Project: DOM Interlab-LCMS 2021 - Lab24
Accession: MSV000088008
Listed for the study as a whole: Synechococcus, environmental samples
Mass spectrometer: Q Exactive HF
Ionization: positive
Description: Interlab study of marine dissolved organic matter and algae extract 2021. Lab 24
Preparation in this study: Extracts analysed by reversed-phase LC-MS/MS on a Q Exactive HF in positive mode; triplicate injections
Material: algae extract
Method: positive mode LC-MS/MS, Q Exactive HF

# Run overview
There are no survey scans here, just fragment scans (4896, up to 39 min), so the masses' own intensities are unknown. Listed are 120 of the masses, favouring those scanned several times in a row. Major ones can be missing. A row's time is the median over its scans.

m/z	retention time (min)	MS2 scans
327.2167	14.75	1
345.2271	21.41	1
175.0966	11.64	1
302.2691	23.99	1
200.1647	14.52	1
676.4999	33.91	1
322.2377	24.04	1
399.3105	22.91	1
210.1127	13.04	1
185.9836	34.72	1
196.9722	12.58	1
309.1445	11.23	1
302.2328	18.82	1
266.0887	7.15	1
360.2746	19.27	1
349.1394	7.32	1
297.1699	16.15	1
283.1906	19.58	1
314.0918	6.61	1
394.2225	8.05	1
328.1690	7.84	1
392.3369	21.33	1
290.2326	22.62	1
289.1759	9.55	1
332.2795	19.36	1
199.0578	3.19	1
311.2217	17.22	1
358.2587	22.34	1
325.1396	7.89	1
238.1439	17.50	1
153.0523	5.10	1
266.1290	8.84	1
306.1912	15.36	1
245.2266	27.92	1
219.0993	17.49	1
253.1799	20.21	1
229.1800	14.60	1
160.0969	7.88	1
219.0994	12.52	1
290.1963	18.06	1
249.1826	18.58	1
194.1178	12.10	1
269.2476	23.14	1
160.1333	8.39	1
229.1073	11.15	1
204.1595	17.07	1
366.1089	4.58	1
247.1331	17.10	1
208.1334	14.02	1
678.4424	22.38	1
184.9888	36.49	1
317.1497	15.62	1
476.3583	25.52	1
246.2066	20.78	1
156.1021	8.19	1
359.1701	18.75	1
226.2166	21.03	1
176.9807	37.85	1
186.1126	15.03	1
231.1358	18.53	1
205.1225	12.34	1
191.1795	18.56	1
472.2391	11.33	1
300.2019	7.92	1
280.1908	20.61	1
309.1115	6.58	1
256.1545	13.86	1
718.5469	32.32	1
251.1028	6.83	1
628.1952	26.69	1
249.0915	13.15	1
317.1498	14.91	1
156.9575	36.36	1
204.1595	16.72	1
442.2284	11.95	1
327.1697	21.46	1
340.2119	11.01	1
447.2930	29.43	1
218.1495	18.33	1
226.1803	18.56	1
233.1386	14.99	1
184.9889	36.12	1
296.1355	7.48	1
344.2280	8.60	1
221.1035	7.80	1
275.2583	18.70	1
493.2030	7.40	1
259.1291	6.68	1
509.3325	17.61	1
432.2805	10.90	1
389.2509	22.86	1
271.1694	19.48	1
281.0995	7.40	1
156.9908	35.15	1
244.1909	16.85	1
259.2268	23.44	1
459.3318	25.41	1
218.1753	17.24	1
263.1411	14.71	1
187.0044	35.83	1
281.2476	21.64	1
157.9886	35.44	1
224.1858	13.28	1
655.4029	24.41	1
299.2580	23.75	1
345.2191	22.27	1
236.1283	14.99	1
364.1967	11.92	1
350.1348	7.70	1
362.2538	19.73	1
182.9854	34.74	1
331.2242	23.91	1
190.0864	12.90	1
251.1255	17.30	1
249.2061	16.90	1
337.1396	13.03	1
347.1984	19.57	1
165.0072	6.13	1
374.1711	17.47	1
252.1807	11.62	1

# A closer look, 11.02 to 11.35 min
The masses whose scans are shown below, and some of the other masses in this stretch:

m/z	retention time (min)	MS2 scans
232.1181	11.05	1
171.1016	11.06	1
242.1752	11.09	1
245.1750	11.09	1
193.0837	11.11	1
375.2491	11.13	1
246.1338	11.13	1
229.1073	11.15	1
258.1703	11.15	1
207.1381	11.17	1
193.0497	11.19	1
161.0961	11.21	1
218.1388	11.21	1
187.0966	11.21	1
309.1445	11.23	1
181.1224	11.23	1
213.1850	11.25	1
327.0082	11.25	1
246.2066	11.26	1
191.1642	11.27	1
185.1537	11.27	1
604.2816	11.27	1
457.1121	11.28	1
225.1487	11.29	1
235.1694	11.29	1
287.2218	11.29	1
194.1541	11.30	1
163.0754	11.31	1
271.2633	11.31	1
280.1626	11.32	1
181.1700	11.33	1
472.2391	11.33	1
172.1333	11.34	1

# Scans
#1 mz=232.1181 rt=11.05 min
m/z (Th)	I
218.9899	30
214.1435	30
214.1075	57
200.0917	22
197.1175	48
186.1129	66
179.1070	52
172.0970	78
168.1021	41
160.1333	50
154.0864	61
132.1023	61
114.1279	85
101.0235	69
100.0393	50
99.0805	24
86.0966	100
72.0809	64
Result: C10H18NO5+; most likely C10H17NO5 as [M+H]+. No structure assigned.
Peak assignments: 72.0809 C4H10N+ (C6H8O5 lost); 86.0966 C5H12N+ (C5H6O5 lost); 99.0805 C6H11O+ (C4H7NO4 lost); 100.0393 C4H6NO2+ (C6H12O3 lost); 101.0235 C4H5O3+ (C6H13NO2 lost); 114.1279 C7H16N+ (C3H2O5 lost); 132.1023 C6H14NO2+ (C4H4O3 lost); 154.0864 C8H12NO2+ (C2H6O3 lost); 160.1333 C8H18NO2+ (C2O3 lost); 168.1021 C9H14NO2+ (CH2O2 + H2O lost); 172.0970 C8H14NO3+ (C2H4O2 lost); 186.1129 C9H16NO3+ (CH2O2 lost); 200.0917 C9H14NO4+ (CH4O lost); 214.1075 C10H16NO4+ (H2O lost)
Possible structures for C10H17NO5 [M+H]+ (probability): 2-(3-carboxypropanoylamino)-3-methylpentanoic acid, CCC(C)C(NC(=O)CCC(=O)O)C(=O)O: 7%; N-succinyl-leucine, CC(C)CC(NC(=O)CCC(=O)O)C(=O)O: 7%; other: 86%

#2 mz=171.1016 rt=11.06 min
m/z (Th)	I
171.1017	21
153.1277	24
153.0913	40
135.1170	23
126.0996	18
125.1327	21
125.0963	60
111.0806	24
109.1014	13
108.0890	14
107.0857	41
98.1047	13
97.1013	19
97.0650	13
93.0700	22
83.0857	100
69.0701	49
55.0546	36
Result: The ion is C9H15O3+.
Peak assignments: 55.0546 C4H7+ (C5H8O3 lost); 69.0701 C5H9+ (C4H6O3 lost); 83.0857 C6H11+ (C3H4O3 lost); 93.0700 C7H9+ (C2H6O3 lost); 97.0650 C6H9O+ (C3H6O2 lost); 97.1013 C7H13+ (C2H2O3 lost); 107.0857 C8H11+ (CH2O2 + H2O lost); 109.1014 C8H13+ (CH2O3 lost); 111.0806 C7H11O+ (C2H4O2 lost); 125.0963 C8H13O+ (CH2O2 lost); 153.0913 C9H13O2+ (H2O lost); 171.1017 C9H15O3+ (precursor)

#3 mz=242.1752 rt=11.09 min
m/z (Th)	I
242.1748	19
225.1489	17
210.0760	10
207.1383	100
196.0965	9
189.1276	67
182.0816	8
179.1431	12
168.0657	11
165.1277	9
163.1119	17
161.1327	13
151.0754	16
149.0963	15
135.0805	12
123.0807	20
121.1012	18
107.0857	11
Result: C13H24NO3+; most likely C13H20O3 as [M+NH4]+. No structure assigned.
Peak assignments: 107.0857 C8H11+ (C5H13NO3 lost); 123.0807 C8H11O+ (C5H13NO2 lost); 149.0963 C10H13O+; 161.1327 C12H17+; 163.1119 C11H15O+; 165.1277 C11H17O+ (C2H7NO2 lost); 179.1431 C12H19O+ (CH5NO2 lost); 189.1276 C13H17O+ (2 H2O + NH3 lost); 207.1383 C13H19O2+ (H2O + NH3 lost); 225.1489 C13H21O3+ (NH3 lost); 242.1748 C13H24NO3+ (precursor)

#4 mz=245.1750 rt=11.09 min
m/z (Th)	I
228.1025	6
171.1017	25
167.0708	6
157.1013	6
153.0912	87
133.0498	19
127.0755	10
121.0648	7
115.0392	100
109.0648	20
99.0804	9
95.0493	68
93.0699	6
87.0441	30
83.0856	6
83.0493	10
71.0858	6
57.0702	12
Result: C13H25O4+; most likely C13H24O4 as [M+H]+. No structure assigned. Class: Fatty Acyls.
Peak assignments: 57.0702 C4H9+ (C9H16O4 lost); 71.0858 C5H11+ (C8H14O4 lost); 83.0493 C5H7O+ (C8H18O3 lost); 83.0856 C6H11+ (C7H14O4 lost); 87.0441 C4H7O2+ (C9H18O2 lost); 93.0699 C7H9+; 95.0493 C6H7O+; 99.0804 C6H11O+ (C7H14O3 lost); 109.0648 C7H9O+; 115.0392 C5H7O3+ (C8H18O lost); 121.0648 C8H9O+; 127.0755 C7H11O2+ (C6H14O2 lost); 133.0498 C5H9O4+ (C8H16 lost); 157.1013 C12H13+; 171.1017 C9H15O3+ (C4H10O lost)
Possible structures for C13H24O4 [M+H]+ (probability): dibutyl pentanedioate, CCCCOC(=O)CCCC(=O)OCCCC: 17%; bis(2-methylpropyl) pentanedioate, CC(C)COC(=O)CCCC(=O)OCC(C)C: 5%; other: 78%

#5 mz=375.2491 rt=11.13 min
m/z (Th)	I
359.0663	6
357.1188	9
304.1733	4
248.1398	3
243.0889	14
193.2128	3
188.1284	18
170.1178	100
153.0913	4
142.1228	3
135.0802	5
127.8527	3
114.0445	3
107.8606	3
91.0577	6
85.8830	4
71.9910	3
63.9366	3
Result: The ion is C18H35N2O6+.
Peak assignments: 135.0802 C9H11O+; 153.0913 C9H13O2+; 170.1178 C9H16NO2+; 188.1284 C9H18NO3+ (C9H17NO3 lost)

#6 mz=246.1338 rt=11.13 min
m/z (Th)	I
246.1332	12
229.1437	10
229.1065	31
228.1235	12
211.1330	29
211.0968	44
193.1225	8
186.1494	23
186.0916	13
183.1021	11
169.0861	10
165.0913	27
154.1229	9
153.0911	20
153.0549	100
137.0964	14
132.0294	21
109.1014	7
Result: The ion is C11H20NO5+.
Peak assignments: 109.1014 C8H13+ (C3H7NO5 lost); 132.0294 C4H6NO4+ (C7H14O lost); 137.0964 C9H13O+ (C2H7NO4 lost); 153.0549 C8H9O3+; 153.0911 C9H13O2+ (C2H7NO3 lost); 154.1229 C9H16NO+ (C2H4O4 lost); 165.0913 C10H13O2+; 169.0861 C9H13O3+ (C2H7NO2 lost); 183.1021 C10H15O3+ (CH5NO2 lost); 211.0968 C11H15O4+ (H2O + NH3 lost); 228.1235 C11H18NO4+ (H2O lost); 229.1065 C11H17O5+ (NH3 lost); 246.1332 C11H20NO5+ (precursor)

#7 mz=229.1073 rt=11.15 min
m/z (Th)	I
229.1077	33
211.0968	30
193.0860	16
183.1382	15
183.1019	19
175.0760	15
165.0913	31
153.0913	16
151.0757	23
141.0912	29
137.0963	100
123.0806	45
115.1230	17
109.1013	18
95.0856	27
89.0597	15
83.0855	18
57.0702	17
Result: The ion is C11H17O5+.
Peak assignments: 57.0702 C4H9+ (C7H8O5 lost); 83.0855 C6H11+ (C5H6O5 lost); 89.0597 C4H9O2+ (C7H8O3 lost); 95.0856 C7H11+ (C4H6O5 lost); 109.1013 C8H13+ (C3H4O5 lost); 123.0806 C8H11O+ (C3H6O4 lost); 137.0963 C9H13O+ (C2H4O4 lost); 141.0912 C8H13O2+ (C3H4O3 lost); 151.0757 C9H11O2+ (C2H6O3 lost); 153.0913 C9H13O2+ (C2H4O3 lost); 165.0913 C10H13O2+ (CH2O2 + H2O lost); 175.0760 C11H11O2+ (3 H2O lost); 183.1019 C10H15O3+ (CH2O2 lost); 193.0860 C11H13O3+ (2 H2O lost); 211.0968 C11H15O4+ (H2O lost); 229.1077 C11H17O5+ (precursor)

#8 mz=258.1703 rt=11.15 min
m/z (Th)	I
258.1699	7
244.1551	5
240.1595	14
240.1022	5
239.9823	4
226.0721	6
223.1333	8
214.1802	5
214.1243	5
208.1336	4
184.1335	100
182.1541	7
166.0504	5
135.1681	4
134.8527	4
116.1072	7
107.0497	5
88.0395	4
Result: C13H24NO4+; most likely C13H23NO4 as [M+H]+. No structure assigned.
Peak assignments: 107.0497 C7H7O+; 116.1072 C6H14NO+ (C7H10O3 lost); 182.1541 C11H20NO+ (C2H4O3 lost); 184.1335 C10H18NO2+ (C3H6O2 lost); 208.1336 C12H18NO2+; 214.1802 C12H24NO2+ (CO2 lost); 223.1333 C13H19O3+ (H2O + NH3 lost); 240.1595 C13H22NO3+ (H2O lost); 244.1551 C12H22NO4+ (CH2 lost); 258.1699 C13H24NO4+ (precursor)

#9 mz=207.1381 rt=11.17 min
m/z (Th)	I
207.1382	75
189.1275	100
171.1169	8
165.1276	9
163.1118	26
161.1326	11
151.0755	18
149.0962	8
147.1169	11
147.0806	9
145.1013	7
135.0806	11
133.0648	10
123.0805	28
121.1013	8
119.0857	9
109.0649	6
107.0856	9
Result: The ion is C13H19O2+.
Peak assignments: 107.0856 C8H11+ (C5H8O2 lost); 109.0649 C7H9O+ (C6H10O lost); 119.0857 C9H11+ (C4H8O2 lost); 123.0805 C8H11O+ (C5H8O lost); 133.0648 C9H9O+ (C4H10O lost); 135.0806 C9H11O+ (C4H8O lost); 145.1013 C11H13+ (C2H6O2 lost); 147.0806 C10H11O+ (C3H8O lost); 147.1169 C11H15+ (C2H4O2 lost); 149.0962 C10H13O+ (C3H6O lost); 151.0755 C9H11O2+ (C4H8 lost); 161.1326 C12H17+ (CH2O2 lost); 163.1118 C11H15O+ (C2H4O lost); 165.1276 C11H17O+ (C2H2O lost); 171.1169 C13H15+ (2 H2O lost); 189.1275 C13H17O+ (H2O lost); 207.1382 C13H19O2+ (precursor)

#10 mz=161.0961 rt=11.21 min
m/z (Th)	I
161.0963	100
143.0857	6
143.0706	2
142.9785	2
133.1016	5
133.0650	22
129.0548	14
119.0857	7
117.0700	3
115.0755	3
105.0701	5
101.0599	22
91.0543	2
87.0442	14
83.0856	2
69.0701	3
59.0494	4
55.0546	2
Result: The ion is C11H13O+.
Peak assignments: 55.0546 C4H7+ (C7H6O lost); 59.0494 C3H7O+ (C8H6 lost); 69.0701 C5H9+ (C6H4O lost); 91.0543 C7H7+ (C4H6O lost); 105.0701 C8H9+ (C3H4O lost); 117.0700 C9H9+ (C2H4O lost); 119.0857 C9H11+ (C2H2O lost); 133.0650 C9H9O+ (C2H4 lost); 133.1016 C10H13+ (CO lost); 143.0857 C11H11+ (H2O lost); 161.0963 C11H13O+ (precursor)

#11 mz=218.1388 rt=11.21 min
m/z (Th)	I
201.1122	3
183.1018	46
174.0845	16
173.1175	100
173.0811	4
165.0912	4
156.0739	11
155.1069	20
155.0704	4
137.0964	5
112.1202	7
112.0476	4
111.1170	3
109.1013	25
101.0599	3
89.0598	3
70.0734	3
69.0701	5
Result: The ion is C10H20NO4+.
Peak assignments: 69.0701 C5H9+ (C5H11NO4 lost); 109.1013 C8H13+ (C2H7NO4 lost); 137.0964 C9H13O+; 155.1069 C9H15O2+ (CH5NO2 lost); 173.1175 C9H17O3+ (CH3NO lost); 183.1018 C10H15O3+ (H2O + NH3 lost)

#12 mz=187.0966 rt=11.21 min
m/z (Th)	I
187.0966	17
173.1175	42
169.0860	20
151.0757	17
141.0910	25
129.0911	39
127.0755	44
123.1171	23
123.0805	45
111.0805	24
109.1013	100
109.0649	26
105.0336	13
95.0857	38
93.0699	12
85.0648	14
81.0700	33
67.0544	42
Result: The ion is C9H15O4+.
Peak assignments: 67.0544 C5H7+ (C4H8O4 lost); 81.0700 C6H9+ (C3H6O4 lost); 85.0648 C5H9O+ (C4H6O3 lost); 93.0699 C7H9+ (C2H6O4 lost); 95.0857 C7H11+ (C2H4O4 lost); 105.0336 C7H5O+; 109.0649 C7H9O+ (C2H6O3 lost); 109.1013 C8H13+ (CH2O4 lost); 111.0805 C7H11O+ (C2H4O3 lost); 123.0805 C8H11O+ (CH2O2 + H2O lost); 127.0755 C7H11O2+ (C2H4O2 lost); 129.0911 C7H13O2+ (C2H2O2 lost); 141.0910 C8H13O2+ (CH2O2 lost); 151.0757 C9H11O2+ (2 H2O lost); 169.0860 C9H13O3+ (H2O lost); 187.0966 C9H15O4+ (precursor)

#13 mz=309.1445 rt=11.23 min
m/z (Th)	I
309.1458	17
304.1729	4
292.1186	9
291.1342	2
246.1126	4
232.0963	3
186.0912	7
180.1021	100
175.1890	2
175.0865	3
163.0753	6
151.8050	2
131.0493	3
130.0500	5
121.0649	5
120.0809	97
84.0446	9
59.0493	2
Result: C15H21N2O5+; most likely C15H20N2O5 as [M+H]+. No structure assigned.
Peak assignments: 84.0446 C4H6NO+; 120.0809 C8H10N+ (C7H11NO5 lost); 121.0649 C8H9O+ (C7H12N2O4 lost); 130.0500 C5H8NO3+ (C10H13NO2 lost); 163.0753 C10H11O2+ (C5H10N2O3 lost); 180.1021 C10H14NO2+ (C5H7NO3 lost); 186.0912 C12H12NO+ (C3H9NO4 lost); 246.1126 C14H16NO3+ (CH5NO2 lost); 292.1186 C15H18NO5+ (NH3 lost); 309.1458 C15H21N2O5+ (precursor)
Possible structures for C15H20N2O5 [M+H]+ (probability): COC(=O)C(Cc1ccccc1)NC(=O)CCC(N)C(=O)O (in silico): 23%; other: 77%

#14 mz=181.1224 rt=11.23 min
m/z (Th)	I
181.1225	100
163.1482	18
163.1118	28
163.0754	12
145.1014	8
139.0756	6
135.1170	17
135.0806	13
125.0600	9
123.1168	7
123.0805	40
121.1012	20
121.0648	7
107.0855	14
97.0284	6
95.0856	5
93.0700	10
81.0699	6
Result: The ion is C11H17O2+.
Peak assignments: 81.0699 C6H9+ (C5H8O2 lost); 93.0700 C7H9+ (C4H8O2 lost); 95.0856 C7H11+ (C4H6O2 lost); 97.0284 C5H5O2+ (C6H12 lost); 107.0855 C8H11+ (C3H6O2 lost); 121.0648 C8H9O+ (C3H8O lost); 123.0805 C8H11O+ (C3H6O lost); 123.1168 C9H15+ (C2H2O2 lost); 125.0600 C7H9O2+ (C4H8 lost); 135.0806 C9H11O+ (C2H6O lost); 135.1170 C10H15+ (CH2O2 lost); 139.0756 C8H11O2+ (C3H6 lost); 145.1014 C11H13+ (2 H2O lost); 163.1118 C11H15O+ (H2O lost); 181.1225 C11H17O2+ (precursor)
Possible structures for C11H16O2 [M+H]+ (probability): Dihydroactinidiolide, CC1(C)CCCC2(C)OC(=O)C=C12: 9%; CC1=C(C)C2(C)CC(=O)OC2(C)C1: 4%; other: 87%

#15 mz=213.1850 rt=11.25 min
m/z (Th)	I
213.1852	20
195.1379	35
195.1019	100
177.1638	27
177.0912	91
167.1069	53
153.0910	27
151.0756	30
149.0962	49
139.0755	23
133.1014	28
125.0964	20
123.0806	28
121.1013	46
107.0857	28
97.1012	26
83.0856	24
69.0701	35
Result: The ion is C13H25O2+.

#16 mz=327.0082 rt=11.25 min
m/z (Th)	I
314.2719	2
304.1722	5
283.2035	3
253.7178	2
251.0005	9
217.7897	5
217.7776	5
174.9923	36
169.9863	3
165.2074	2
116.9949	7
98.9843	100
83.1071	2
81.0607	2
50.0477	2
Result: Tentative composition C9H19Cl3O4P+. Class: Organic phosphoric acids and derivatives. A better scan would help confirm this.
Possible structures for C9H18Cl3O4P [M+H]+ (probability): Tris(1-chloro-2-propyl)phosphate, CC(CCl)OP(=O)(OC(C)CCl)OC(C)CCl: 28%; Tris(2-chloropropyl) phosphate, CC(Cl)COP(=O)(OCC(C)Cl)OCC(C)Cl: 3%; other: 69%

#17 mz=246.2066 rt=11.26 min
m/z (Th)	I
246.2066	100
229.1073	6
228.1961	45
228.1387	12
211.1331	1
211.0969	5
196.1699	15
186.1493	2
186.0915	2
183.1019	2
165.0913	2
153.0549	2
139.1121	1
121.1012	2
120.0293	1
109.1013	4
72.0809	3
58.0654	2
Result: C13H28NO3+; most likely C13H27NO3 as [M+H]+. No structure assigned.
Peak assignments: 58.0654 C3H8N+ (C10H20O3 lost); 72.0809 C4H10N+ (C9H18O3 lost); 109.1013 C8H13+; 186.1493 C10H20NO2+ (C3H8O lost); 196.1699 C12H22NO+; 228.1961 C13H26NO2+ (H2O lost); 246.2066 C13H28NO3+ (precursor)

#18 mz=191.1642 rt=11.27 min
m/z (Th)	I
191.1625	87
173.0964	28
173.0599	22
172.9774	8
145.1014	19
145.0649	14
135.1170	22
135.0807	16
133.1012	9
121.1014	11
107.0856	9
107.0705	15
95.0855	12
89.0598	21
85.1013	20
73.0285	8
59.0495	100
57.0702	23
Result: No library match. Tentative formulas, best first: C10H23O3+, score 0.40. Low-mass fragments fit 107.0705 C4H11O3+, 89.0598 C4H9O2+, 85.1013 C6H13+, 59.0495 C3H7O+, 57.0702 C4H9+. Often a marker: 89.0598 (polyethylene glycol unit); isomers are possible.

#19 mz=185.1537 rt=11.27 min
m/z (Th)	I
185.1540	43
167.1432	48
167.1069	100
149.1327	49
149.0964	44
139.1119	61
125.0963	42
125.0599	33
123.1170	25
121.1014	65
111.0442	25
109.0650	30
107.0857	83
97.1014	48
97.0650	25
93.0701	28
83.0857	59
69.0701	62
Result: The ion is C11H21O2+.
Peak assignments: 69.0701 C5H9+ (C6H12O2 lost); 83.0857 C6H11+ (C5H10O2 lost); 93.0701 C7H9+; 97.0650 C6H9O+ (C5H12O lost); 97.1014 C7H13+ (C4H8O2 lost); 107.0857 C8H11+; 123.1170 C9H15+ (C2H6O2 lost); 125.0963 C8H13O+ (C3H8O lost); 139.1119 C9H15O+ (C2H6O lost); 149.1327 C11H17+ (2 H2O lost); 167.1432 C11H19O+ (H2O lost); 185.1540 C11H21O2+ (precursor)

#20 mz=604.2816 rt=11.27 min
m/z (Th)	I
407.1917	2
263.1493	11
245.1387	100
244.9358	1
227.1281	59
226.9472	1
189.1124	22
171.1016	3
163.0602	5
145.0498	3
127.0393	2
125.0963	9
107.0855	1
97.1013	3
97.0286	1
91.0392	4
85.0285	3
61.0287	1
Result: C24H46NO16+; most likely C24H42O16 as [M+NH4]+. No structure assigned.
Peak assignments: 125.0963 C8H13O+; 163.0602 C6H11O5+; 189.1124 C9H17O4+; 227.1281 C12H19O4+; 245.1387 C12H21O5+; 263.1493 C12H23O6+

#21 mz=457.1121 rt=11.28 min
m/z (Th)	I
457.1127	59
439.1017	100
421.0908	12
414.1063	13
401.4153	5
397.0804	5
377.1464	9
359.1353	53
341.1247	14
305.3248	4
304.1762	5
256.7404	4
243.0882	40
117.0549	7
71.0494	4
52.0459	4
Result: [M+H]+ of C17H21N4O9P, probably flavin mononucleotide, Cc1cc2nc3c(O)nc(=O)nc-3n(CC(O)C(O)C(O)COP(=O)(O)O)c2cc1C. Class: Pteridines and derivatives.
Peak assignments: 71.0494 C4H7O+; 117.0549 C5H9O3+; 243.0882 C12H11N4O2+ (*n1c2nc(=O)nc(O)c-2nc2cc(C)c(C)cc21); 359.1353 C17H19N4O5+ (*CC(O)C(O)C(O)Cn1c2nc(=O)nc(O)c-2nc2cc(C)c(C)cc21); 377.1464 C17H21N4O6+ (HPO3 lost); 397.0804 C16H18N2O8P+ (CH4N2O lost); 414.1063 C16H21N3O8P+ (HNCO lost); 421.0908 C17H18N4O7P+ (2 H2O lost); 439.1017 C17H20N4O8P+ (H2O lost); 457.1127 C17H22N4O9P+ (precursor)
Possible structures for C17H21N4O9P [M+H]+ (probability): flavin mononucleotide, Cc1cc2nc3c(O)nc(=O)nc-3n(CC(O)C(O)C(O)COP(=O)(O)O)c2cc1C: 85%; Cc1cc2nc3c(=O)[nH]c(=O)nc-3n(CC(O)C(OP(=O)(O)O)C(O)CO)c2cc1C: 3%; other: 12%

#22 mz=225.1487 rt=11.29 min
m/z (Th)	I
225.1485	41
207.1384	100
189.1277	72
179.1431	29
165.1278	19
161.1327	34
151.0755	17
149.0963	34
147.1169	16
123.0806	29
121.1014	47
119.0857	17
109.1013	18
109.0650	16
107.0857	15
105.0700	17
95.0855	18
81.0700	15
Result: C13H21O3+; most likely C13H20O3 as [M+H]+. No structure assigned.
Peak assignments: 81.0700 C6H9+ (C7H12O3 lost); 95.0855 C7H11+ (C6H10O3 lost); 105.0700 C8H9+ (C5H12O3 lost); 107.0857 C8H11+ (C5H10O3 lost); 109.0650 C7H9O+ (C6H12O2 lost); 109.1013 C8H13+ (C5H8O3 lost); 119.0857 C9H11+ (C4H10O3 lost); 123.0806 C8H11O+ (C5H10O2 lost); 147.1169 C11H15+ (C2H6O3 lost); 149.0963 C10H13O+ (C3H8O2 lost); 151.0755 C9H11O2+ (C4H10O lost); 161.1327 C12H17+ (CH2O2 + H2O lost); 165.1278 C11H17O+ (C2H4O2 lost); 179.1431 C12H19O+ (CH2O2 lost); 189.1277 C13H17O+ (2 H2O lost); 207.1384 C13H19O2+ (H2O lost); 225.1485 C13H21O3+ (precursor)

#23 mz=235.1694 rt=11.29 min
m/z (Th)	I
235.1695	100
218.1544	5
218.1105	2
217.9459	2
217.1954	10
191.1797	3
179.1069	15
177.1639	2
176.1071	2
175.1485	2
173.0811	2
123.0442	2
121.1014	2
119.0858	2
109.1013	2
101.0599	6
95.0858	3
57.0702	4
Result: C15H23O2+; most likely C15H22O2 as [M+H]+. No structure assigned.
Peak assignments: 57.0702 C4H9+ (C11H14O2 lost); 95.0858 C7H11+ (C8H12O2 lost); 101.0599 C5H9O2+ (C10H14 lost); 109.1013 C8H13+ (C7H10O2 lost); 119.0858 C9H11+ (C6H12O2 lost); 123.0442 C7H7O2+ (C8H16 lost); 175.1485 C13H19+ (C2H4O2 lost); 177.1639 C13H21+ (C2H2O2 lost); 179.1069 C11H15O2+ (C4H8 lost); 191.1797 C14H23+ (CO2 lost); 235.1695 C15H23O2+ (precursor)

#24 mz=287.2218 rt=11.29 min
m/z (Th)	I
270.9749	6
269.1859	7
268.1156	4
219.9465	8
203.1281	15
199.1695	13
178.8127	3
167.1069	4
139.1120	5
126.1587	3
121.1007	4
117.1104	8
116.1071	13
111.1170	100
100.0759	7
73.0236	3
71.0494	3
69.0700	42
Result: [M+H]+ of C16H30O4; a weak lead is 2,2,4-Trimethyl-1,3-pentadienol diisobutyrate, CC(C)C(=O)OCC(C)(C)C(OC(=O)C(C)C)C(C)C or something close to it. Class: Carboxylic acids and derivatives.
Peak assignments: 69.0700 C5H9+; 111.1170 C8H15+ (C8H16O4 lost); 139.1120 C9H15O+ (C7H16O3 lost); 199.1695 C12H23O2+ (C4H8O2 lost); 203.1281 C10H19O4+ (C6H12 lost)
Possible structures for C16H30O4 [M+H]+ (probability): 2,2,4-Trimethyl-1,3-pentadienol diisobutyrate, CC(C)C(=O)OCC(C)(C)C(OC(=O)C(C)C)C(C)C: 43%; other: 57%

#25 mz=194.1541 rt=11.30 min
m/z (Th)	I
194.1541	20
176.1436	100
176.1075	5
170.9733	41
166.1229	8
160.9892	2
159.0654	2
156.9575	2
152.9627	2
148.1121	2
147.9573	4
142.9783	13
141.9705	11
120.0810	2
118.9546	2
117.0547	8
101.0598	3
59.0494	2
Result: C12H20NO+; most likely C12H19NO as [M+H]+. No structure assigned.
Peak assignments: 166.1229 C10H16NO+ (C2H4 lost); 176.1436 C12H18N+ (H2O lost); 194.1541 C12H20NO+ (precursor)

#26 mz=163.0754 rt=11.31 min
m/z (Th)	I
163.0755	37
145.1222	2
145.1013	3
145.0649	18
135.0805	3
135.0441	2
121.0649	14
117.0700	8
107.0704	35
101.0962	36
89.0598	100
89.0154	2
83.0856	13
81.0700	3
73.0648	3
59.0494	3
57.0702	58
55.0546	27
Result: The ion is C10H11O2+.

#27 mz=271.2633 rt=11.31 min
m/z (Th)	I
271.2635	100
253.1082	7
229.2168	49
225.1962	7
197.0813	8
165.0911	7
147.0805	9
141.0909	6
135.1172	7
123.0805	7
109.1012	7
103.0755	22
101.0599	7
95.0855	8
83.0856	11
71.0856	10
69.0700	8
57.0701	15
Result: [M+H]+ of C17H34O2; a weak lead is Propyl tetradecanoate, CCCCCCCCCCCCCC(=O)OCCC or something close to it. Class: Fatty Acyls.
Peak assignments: 57.0701 C4H9+; 69.0700 C5H9+; 71.0856 C5H11+; 83.0856 C6H11+ (C11H24O2 lost); 95.0855 C7H11+; 101.0599 C5H9O2+ (C12H26 lost); 103.0755 C5H11O2+ (C12H24 lost); 109.1012 C8H13+; 135.1172 C10H15+; 229.2168 C14H29O2+ (C3H6 lost); 271.2635 C17H35O2+ (precursor)

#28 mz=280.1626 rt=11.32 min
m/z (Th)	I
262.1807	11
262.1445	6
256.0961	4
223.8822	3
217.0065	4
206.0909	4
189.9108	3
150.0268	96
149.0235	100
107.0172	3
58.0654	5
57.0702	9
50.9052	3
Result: The ion is C16H23O4+. The selected precursor is its M+1 isotope peak.

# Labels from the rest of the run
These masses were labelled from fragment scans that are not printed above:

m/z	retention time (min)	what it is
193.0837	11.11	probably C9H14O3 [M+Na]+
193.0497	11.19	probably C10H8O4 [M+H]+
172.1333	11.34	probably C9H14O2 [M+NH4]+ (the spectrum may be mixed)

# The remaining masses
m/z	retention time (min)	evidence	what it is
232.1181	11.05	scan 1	probably C10H17NO5 [M+H]+
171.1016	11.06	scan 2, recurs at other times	C9H15O3+ (perhaps background, or a peak's tail)
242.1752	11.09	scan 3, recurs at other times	probably C13H20O3 [M+NH4]+ (perhaps background, or a peak's tail)
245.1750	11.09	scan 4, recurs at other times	probably C13H24O4 [M+H]+ (perhaps background, or a peak's tail)
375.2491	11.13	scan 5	C18H35N2O6+
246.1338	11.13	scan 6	C11H20NO5+
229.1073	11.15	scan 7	C11H17O5+
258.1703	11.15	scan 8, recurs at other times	probably C13H23NO4 [M+H]+ (perhaps background, or a peak's tail)
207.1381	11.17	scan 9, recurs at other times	C13H19O2+ (perhaps background, or a peak's tail)
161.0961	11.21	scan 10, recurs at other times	C11H13O+ (perhaps background, or a peak's tail)
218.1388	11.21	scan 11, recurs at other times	C10H20NO4+ (perhaps background, or a peak's tail)
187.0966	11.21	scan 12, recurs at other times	C9H15O4+ (perhaps background, or a peak's tail)
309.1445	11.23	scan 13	probably C15H20N2O5 [M+H]+
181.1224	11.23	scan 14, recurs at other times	C11H17O2+ (perhaps background, or a peak's tail)
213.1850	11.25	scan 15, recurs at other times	probably C13H25O2+ (perhaps background, or a peak's tail)
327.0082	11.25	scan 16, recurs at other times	tentatively C9H19Cl3O4P+ (perhaps background, or a peak's tail)
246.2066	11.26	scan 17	probably C13H27NO3 [M+H]+
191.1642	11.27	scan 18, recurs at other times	unlabelled (perhaps background, or a peak's tail)
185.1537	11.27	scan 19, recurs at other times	C11H21O2+ (perhaps background, or a peak's tail)
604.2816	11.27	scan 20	probably C24H42O16 [M+NH4]+
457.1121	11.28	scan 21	likely flavin mononucleotide, C17H21N4O9P [M+H]+
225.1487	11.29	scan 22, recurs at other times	probably C13H20O3 [M+H]+ (perhaps background, or a peak's tail)
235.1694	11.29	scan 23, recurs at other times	probably C15H22O2 [M+H]+ (perhaps background, or a peak's tail)
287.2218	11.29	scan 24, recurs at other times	tentatively 2,2,4-Trimethyl-1,3-pentadienol diisobutyrate or an isomer, C16H30O4 [M+H]+, usually a lab contaminant (perhaps background, or a peak's tail)
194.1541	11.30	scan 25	probably C12H19NO [M+H]+
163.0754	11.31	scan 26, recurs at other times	probably C10H11O2+ (perhaps background, or a peak's tail)
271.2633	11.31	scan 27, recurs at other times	tentatively Propyl tetradecanoate or an isomer, C17H34O2 [M+H]+ (perhaps background, or a peak's tail)
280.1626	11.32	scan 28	perhaps an isotope peak of C16H23O4+
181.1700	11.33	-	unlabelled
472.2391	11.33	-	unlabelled